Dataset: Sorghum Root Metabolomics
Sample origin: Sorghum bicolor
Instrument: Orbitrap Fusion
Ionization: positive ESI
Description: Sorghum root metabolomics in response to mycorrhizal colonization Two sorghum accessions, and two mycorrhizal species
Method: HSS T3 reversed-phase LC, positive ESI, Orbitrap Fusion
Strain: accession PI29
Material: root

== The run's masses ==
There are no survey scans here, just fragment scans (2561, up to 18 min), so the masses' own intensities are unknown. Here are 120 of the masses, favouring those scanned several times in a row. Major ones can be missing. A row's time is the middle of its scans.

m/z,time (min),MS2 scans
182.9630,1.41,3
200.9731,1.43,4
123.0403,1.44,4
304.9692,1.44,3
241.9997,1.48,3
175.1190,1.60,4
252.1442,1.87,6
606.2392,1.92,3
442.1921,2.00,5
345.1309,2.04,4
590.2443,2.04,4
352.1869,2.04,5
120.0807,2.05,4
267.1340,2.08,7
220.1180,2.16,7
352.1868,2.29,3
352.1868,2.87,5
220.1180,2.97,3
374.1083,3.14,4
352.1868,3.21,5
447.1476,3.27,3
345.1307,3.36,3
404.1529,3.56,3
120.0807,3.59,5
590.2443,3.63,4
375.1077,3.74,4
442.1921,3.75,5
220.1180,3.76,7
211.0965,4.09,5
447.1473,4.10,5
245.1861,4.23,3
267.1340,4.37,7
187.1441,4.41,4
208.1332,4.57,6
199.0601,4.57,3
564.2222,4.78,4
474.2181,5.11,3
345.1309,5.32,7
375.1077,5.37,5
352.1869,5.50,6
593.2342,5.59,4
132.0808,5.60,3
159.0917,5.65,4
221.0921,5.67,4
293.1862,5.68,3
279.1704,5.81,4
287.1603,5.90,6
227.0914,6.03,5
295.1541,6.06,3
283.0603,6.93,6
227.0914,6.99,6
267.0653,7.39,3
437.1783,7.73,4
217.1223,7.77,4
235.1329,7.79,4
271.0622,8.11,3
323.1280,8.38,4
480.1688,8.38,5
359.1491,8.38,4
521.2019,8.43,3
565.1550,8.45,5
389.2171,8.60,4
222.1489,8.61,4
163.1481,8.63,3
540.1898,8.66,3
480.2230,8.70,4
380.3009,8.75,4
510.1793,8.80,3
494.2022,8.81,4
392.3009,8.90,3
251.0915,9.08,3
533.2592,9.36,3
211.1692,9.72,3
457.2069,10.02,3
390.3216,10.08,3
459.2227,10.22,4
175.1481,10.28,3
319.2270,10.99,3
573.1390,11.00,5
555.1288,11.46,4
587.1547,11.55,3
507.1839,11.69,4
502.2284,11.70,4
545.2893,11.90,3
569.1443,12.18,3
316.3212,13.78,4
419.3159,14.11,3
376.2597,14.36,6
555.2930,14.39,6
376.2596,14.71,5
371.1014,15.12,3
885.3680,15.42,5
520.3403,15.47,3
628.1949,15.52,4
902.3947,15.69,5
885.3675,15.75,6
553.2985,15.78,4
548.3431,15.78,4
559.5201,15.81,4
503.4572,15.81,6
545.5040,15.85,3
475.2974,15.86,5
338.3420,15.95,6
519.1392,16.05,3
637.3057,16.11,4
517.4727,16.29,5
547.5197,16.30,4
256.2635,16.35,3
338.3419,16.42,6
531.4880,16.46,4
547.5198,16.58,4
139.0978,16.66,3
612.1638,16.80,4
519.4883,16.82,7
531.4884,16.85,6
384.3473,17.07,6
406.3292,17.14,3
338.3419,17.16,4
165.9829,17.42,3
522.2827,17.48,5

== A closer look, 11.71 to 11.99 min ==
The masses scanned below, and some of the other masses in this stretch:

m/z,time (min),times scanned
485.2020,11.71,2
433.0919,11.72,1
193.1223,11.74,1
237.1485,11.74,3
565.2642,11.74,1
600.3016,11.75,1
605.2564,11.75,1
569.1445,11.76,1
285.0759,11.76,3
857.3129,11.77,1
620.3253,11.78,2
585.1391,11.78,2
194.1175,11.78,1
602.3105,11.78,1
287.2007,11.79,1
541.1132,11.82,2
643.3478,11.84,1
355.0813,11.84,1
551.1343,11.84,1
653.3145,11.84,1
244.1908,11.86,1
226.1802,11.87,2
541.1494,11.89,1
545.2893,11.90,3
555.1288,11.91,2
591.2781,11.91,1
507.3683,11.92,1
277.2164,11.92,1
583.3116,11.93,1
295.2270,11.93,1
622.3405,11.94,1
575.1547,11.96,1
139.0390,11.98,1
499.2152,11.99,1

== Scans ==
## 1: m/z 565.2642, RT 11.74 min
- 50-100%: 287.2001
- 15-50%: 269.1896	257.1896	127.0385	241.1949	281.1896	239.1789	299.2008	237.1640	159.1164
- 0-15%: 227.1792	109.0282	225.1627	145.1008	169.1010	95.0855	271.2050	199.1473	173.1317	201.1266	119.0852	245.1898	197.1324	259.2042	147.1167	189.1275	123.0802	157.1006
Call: Best ion formula, uncertain: C29H41O11+.
Assigned peaks: 287.2001 = C19H27O2+; 281.1896 = C20H25O+; 271.2050 = C19H27O+; 269.1896 = C19H25O+; 259.2042 = C18H27O+; 257.1896 = C18H25O+; 245.1898 = C17H25O+; 241.1949 = C18H25+; 239.1789 = C18H23+; 237.1640 = C18H21+; 227.1792 = C17H23+; 225.1627 = C17H21+; 201.1266 = C14H17O+; 199.1473 = C15H19+; 197.1324 = C15H17+; 189.1275 = C13H17O+; 173.1317 = C13H17+; 169.1010 = C13H13+; 159.1164 = C12H15+; 157.1006 = C12H13+; 147.1167 = C11H15+; 145.1008 = C11H13+; 127.0385 = C6H7O3+; 123.0802 = C8H11O+; 119.0852 = C9H11+; 109.0282 = C6H5O2+; 95.0855 = C7H11+

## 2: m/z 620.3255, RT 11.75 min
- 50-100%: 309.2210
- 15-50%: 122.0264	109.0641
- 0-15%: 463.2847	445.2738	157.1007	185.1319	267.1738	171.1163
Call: Best ion formula, uncertain: C33H50NO8S+.
Assigned peaks: 309.2210 = C22H29O+; 267.1738 = C19H23O+; 185.1319 = C14H17+; 171.1163 = C13H15+; 157.1007 = C12H13+; 122.0264 = C3H8NO2S+; 109.0641 = C7H9O+

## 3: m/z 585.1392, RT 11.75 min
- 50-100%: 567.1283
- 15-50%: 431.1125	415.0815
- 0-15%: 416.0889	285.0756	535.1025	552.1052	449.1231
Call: Likely formula C32H24O11 ([M+H]+, ion C32H25O11+).
Assigned peaks: 567.1283 = C32H23O10+ (loss of H2O); 416.0889 = C24H16O7+•; 285.0756 = C16H13O5+

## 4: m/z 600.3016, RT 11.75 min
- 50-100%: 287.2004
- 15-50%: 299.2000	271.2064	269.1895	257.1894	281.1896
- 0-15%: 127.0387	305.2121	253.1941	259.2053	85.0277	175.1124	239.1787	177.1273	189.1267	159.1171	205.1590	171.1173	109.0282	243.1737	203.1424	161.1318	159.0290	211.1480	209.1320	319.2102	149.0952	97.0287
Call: Likely formula C29H42O12 ([M+NH4]+, ion C29H46NO12+).
Assigned peaks: 319.2102 = C16H31O6+; 305.2121 = C22H27N+•; 299.2000 = C20H27O2+; 287.2004 = C19H27O2+; 281.1896 = C20H25O+; 269.1895 = C19H25O+; 259.2053 = C18H27O+; 257.1894 = C18H25O+; 253.1941 = C19H25+; 243.1737 = C17H23O+; 239.1787 = C18H23+; 211.1480 = C16H19+; 209.1320 = C16H17+; 205.1590 = C14H21O+; 203.1424 = C14H19O+; 189.1267 = C13H17O+; 177.1273 = C12H17O+; 161.1318 = C12H17+; 159.1171 = C12H15+; 159.0290 = C6H7O5+; 149.0952 = C10H13O+; 127.0387 = C6H7O3+; 109.0282 = C6H5O2+; 97.0287 = C5H5O2+; 85.0277 = C4H5O2+

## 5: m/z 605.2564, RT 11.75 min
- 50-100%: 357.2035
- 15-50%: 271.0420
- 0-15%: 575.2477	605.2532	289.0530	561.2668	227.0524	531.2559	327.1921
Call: Appears at about the same time as scan 4, and the two masses fit one molecule, C29H42O12, as [M+NH4]+ there and [M+Na]+ here. That would make the ion C29H42NaO12+.

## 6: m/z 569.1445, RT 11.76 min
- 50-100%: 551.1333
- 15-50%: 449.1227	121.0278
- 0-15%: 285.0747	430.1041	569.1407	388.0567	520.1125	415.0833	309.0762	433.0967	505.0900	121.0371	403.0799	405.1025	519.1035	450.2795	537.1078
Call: Best ion formula, uncertain: C32H25O10+.
Assigned peaks: 569.1407 = precursor; 551.1333 = C32H23O9+ (loss of H2O); 505.0900 = C30H17O8+; 449.1227 = C25H21O8+ (loss of C7H4O2); 430.1041 = C25H18O7+•; 403.0799 = C23H15O7+ (loss of C9H10O3); 285.0747 = C16H13O5+; 121.0278 = C7H5O2+

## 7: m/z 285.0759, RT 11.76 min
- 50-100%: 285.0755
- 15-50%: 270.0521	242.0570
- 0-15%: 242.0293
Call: Likely formula C16H12O5 ([M+H]+, ion C16H13O5+).
Assigned peaks: 285.0755 = precursor; 270.0521 = C15H10O5+•; 242.0570 = C14H10O4+•

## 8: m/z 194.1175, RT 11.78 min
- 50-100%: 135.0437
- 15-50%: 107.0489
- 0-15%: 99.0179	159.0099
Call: The ion is C11H16NO2+.
Assigned peaks: 135.0437 = C8H7O2+ (loss of C3H9N); 107.0489 = C7H7O+ (loss of C4H9NO)

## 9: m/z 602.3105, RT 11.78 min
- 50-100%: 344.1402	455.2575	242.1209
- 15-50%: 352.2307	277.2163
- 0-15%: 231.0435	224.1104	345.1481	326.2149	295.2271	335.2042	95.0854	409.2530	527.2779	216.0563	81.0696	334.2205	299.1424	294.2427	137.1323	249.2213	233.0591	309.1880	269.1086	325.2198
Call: Fragments with one fitting formula: 137.1323 C10H17+, 95.0854 C7H11+, 81.0696 C6H9+.

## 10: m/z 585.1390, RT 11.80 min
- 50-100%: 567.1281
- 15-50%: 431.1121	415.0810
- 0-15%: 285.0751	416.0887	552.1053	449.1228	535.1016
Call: Likely formula C32H24O11 ([M+H]+, ion C32H25O11+).
Assigned peaks: 567.1281 = C32H23O10+ (loss of H2O); 535.1016 = C31H19O9+; 449.1228 = C25H21O8+ (loss of C7H4O3); 431.1121 = C25H19O7+ (loss of C7H6O4); 415.0810 = C24H15O7+ (loss of C8H10O4); 285.0751 = C16H13O5+

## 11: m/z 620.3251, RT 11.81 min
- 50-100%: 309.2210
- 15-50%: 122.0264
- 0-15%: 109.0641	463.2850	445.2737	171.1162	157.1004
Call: Best ion formula, uncertain: C33H50NO8S+.
Assigned peaks: 463.2850 = C27H43O4S+ (loss of C6H7NO4); 309.2210 = C22H29O+; 171.1162 = C13H15+; 157.1004 = C12H13+; 122.0264 = C3H8NO2S+; 109.0641 = C7H9O+

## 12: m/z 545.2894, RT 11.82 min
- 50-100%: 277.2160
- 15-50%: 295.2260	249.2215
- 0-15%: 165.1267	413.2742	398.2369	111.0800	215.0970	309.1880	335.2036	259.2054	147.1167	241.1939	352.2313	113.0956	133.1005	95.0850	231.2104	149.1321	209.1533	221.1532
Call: Fragments with one fitting formula: 165.1267 C11H17O+, 147.1167 C11H15+, 133.1005 C10H13+, 113.0956 C7H13O+, 111.0800 C7H11O+.

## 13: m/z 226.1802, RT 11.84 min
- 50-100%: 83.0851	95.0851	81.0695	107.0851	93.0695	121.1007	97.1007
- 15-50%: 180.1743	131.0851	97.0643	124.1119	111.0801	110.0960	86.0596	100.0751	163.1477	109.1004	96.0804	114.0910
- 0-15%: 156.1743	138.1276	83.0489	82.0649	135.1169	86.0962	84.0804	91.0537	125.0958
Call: Level 3: related to the [M+H-H2O]+ ion of Brassylic acid, O=C(O)CCCCCCCCCCCC(=O)O, with +HN -O (-0.9840 Da). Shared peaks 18, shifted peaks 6. That gives C13H24NO2+. Most simply O replaced by NH (such as acid to amide), position undetermined. Treat the relationship as a lead only.
Assigned peaks: 180.1743 = C12H22N+ (loss of CH2O2); 163.1477 = C12H19+ (loss of CH5NO2); 138.1276 = C9H16N+ (loss of C4H8O2); 135.1169 = C10H15+ (loss of C3H9NO2); 131.0851 = C10H11+; 125.0958 = C8H13O+ (loss of C5H11NO); 124.1119 = C8H14N+ (loss of C5H10O2); 121.1007 = C9H13+ (loss of C4H11NO2); 114.0910 = C6H12NO+ (loss of C7H12O); 111.0801 = C7H11O+ (loss of C6H13NO); 110.0960 = C7H12N+ (loss of C6H12O2); 109.1004 = C8H13+ (loss of C5H11NO2); 107.0851 = C8H11+ (loss of C5H13NO2); 100.0751 = C5H10NO+ (loss of C8H14O); 97.1007 = C7H13+ (loss of C6H11NO2); 97.0643 = C6H9O+ (loss of C7H15NO); 96.0804 = C6H10N+ (loss of C7H14O2); 95.0851 = C7H11+ (loss of C6H13NO2); 93.0695 = C7H9+ (loss of C6H15NO2); 91.0537 = C7H7+; 84.0804 = C5H10N+ (loss of C8H14O2); 83.0851 = C6H11+ (loss of C7H13NO2); 83.0489 = C5H7O+ (loss of C8H17NO); 82.0649 = C5H8N+ (loss of C8H16O2); 81.0695 = C6H9+ (loss of C7H15NO2)

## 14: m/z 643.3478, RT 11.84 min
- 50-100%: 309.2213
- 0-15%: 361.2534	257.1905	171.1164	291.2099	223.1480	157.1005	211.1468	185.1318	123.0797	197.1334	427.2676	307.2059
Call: The ion is C36H51O10+.

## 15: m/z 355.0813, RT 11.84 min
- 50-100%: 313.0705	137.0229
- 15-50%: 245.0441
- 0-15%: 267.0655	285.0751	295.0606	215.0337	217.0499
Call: Likely formula C19H14O7 ([M+H]+, ion C19H15O7+).
Assigned peaks: 313.0705 = C17H13O6+ (loss of C2H2O); 285.0751 = C16H13O5+ (loss of C3H2O2); 245.0441 = C13H9O5+ (loss of C6H6O2); 215.0337 = C12H7O4+ (loss of C7H8O3); 137.0229 = C7H5O3+

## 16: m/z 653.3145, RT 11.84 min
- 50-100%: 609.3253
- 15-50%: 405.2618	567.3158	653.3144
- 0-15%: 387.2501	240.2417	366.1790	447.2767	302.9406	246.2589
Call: Best ion formula, uncertain: C31H50NaO13+.

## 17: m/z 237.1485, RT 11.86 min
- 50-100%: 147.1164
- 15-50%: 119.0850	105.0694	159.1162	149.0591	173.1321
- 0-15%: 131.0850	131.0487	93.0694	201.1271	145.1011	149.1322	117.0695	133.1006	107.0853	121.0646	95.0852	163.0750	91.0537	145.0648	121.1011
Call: Likely formula C14H20O3 ([M+H]+, ion C14H21O3+).
Assigned peaks: 201.1271 = C14H17O+ (loss of 2 H2O); 173.1321 = C13H17+ (loss of CH2O2 + H2O); 163.0750 = C10H11O2+ (loss of C4H10O); 159.1162 = C12H15+ (loss of C2H6O3); 149.1322 = C11H17+ (loss of C3H4O3); 149.0591 = C9H9O2+ (loss of C5H12O); 147.1164 = C11H15+ (loss of C3H6O3); 145.1011 = C11H13+ (loss of C3H8O3); 133.1006 = C10H13+ (loss of C4H8O3); 131.0850 = C10H11+ (loss of C4H10O3); 121.1011 = C9H13+ (loss of C5H8O3); 121.0646 = C8H9O+ (loss of C6H12O2); 119.0850 = C9H11+ (loss of C5H10O3); 117.0695 = C9H9+ (loss of C5H12O3); 107.0853 = C8H11+ (loss of C6H10O3); 105.0694 = C8H9+ (loss of C6H12O3); 95.0852 = C7H11+ (loss of C7H10O3); 93.0694 = C7H9+ (loss of C7H12O3); 91.0537 = C7H7+ (loss of C7H14O3)

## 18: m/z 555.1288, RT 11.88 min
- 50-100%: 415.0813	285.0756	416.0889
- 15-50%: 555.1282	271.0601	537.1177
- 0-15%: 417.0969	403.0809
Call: Best ion formula, uncertain: C31H23O10+. A better scan would help confirm this.

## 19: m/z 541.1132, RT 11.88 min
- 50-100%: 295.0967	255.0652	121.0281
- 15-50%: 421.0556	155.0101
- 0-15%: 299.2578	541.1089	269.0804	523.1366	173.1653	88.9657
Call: Best ion formula, uncertain: C30H21O10+.
Assigned peaks: 541.1089 = precursor; 269.0804 = C16H13O4+; 255.0652 = C15H11O4+; 121.0281 = C7H5O2+
Possible structures for C30H20O10 [M+H]+ (probability): 15% O=C1CC(c2ccc(O)cc2)Oc2cc(O)c(-c3c(O)cc(O)c4c(=O)cc(-c5ccc(O)cc5)oc34)c(O)c21; 85% something else

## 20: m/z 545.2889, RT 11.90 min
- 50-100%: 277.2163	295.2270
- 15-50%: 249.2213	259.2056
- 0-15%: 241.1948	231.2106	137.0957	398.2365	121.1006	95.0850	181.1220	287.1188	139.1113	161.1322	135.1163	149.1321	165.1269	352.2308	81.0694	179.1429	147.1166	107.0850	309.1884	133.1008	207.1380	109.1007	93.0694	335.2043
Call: Best ion formula, uncertain: C26H45N2O8S+.
Assigned peaks: 398.2365 = C24H34N2OS+•; 352.2308 = C16H34NO7+ (loss of C10H11NOS); 277.2163 = C18H29O2+; 259.2056 = C18H27O+; 249.2213 = C17H29O+; 241.1948 = C18H25+; 231.2106 = C17H27+; 207.1380 = C13H19O2+; 181.1220 = C11H17O2+; 179.1429 = C12H19O+; 165.1269 = C11H17O+; 161.1322 = C12H17+; 149.1321 = C11H17+; 147.1166 = C11H15+; 139.1113 = C9H15O+; 137.0957 = C9H13O+; 135.1163 = C10H15+; 133.1008 = C10H13+; 121.1006 = C9H13+; 109.1007 = C8H13+; 107.0850 = C8H11+; 95.0850 = C7H11+; 93.0694 = C7H9+; 81.0694 = C6H9+

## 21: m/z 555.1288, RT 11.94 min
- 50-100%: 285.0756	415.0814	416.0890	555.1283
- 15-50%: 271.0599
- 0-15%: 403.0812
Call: Best ion formula, uncertain: C31H23O10+. A better scan would help confirm this.

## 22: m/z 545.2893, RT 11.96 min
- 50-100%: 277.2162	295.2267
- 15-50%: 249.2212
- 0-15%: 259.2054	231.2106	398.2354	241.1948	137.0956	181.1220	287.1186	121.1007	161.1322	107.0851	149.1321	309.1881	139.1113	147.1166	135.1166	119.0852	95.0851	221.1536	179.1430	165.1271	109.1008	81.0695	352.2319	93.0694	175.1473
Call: Best ion formula, uncertain: C26H45N2O8S+.
Assigned peaks: 398.2354 = C21H36NO4S+ (loss of C5H9NO4); 352.2319 = C16H34NO7+ (loss of C10H11NOS); 309.1881 = C18H29O2S+; 295.2267 = C18H31O3+; 287.1186 = C13H21NO4S+•; 277.2162 = C18H29O2+; 259.2054 = C18H27O+; 249.2212 = C17H29O+; 241.1948 = C18H25+; 231.2106 = C17H27+; 221.1536 = C14H21O2+; 181.1220 = C11H17O2+; 179.1430 = C12H19O+; 175.1473 = C13H19+; 165.1271 = C11H17O+; 161.1322 = C12H17+; 149.1321 = C11H17+; 147.1166 = C11H15+; 139.1113 = C9H15O+; 137.0956 = C9H13O+; 135.1166 = C10H15+; 121.1007 = C9H13+; 119.0852 = C9H11+; 109.1008 = C8H13+; 107.0851 = C8H11+; 95.0851 = C7H11+; 93.0694 = C7H9+; 81.0695 = C6H9+

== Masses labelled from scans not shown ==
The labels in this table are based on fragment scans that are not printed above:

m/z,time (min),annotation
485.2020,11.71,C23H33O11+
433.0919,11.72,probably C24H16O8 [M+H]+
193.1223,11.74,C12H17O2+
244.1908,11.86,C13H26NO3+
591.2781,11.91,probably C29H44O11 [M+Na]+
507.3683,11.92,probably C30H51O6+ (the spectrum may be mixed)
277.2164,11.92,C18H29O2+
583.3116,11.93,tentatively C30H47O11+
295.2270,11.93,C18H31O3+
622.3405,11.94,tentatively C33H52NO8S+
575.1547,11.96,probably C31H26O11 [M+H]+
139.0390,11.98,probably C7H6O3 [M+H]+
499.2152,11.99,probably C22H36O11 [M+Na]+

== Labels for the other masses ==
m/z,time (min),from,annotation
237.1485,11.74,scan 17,probably C14H20O3 [M+H]+
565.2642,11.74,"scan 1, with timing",probably [M+H-H2O]+ of the molecule that gives 600.3016 (C29H42O12)
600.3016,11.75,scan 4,probably C29H42O12 [M+NH4]+
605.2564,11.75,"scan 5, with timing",probably [M+Na]+ of the molecule that gives 600.3016 (C29H42O12)
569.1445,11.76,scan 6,tentatively C32H25O10+
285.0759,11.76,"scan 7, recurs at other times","probably C16H12O5 [M+H]+ (perhaps background, or a peak's tail)"
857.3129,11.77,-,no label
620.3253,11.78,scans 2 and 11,tentatively C33H50NO8S+
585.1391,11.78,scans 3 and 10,probably C32H24O11 [M+H]+
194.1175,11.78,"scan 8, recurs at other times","C11H16NO2+ (perhaps background, or a peak's tail)"
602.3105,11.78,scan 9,no label
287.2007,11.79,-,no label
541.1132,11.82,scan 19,tentatively C30H21O10+
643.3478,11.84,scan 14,probably C36H51O10+
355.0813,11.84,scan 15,probably C19H14O7 [M+H]+
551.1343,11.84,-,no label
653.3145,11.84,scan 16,tentatively C31H50NaO13+
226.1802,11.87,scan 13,C13H24NO2+
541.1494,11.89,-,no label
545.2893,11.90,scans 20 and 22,tentatively C26H45N2O8S+
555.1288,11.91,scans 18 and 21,tentatively C31H23O10+

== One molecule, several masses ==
- At 11.75 min, 3 masses probably come from one molecule, C29H42O12: 600.3016 [M+NH4]+, 605.2564 [M+Na]+ and 565.2642 [M+H-H2O]+.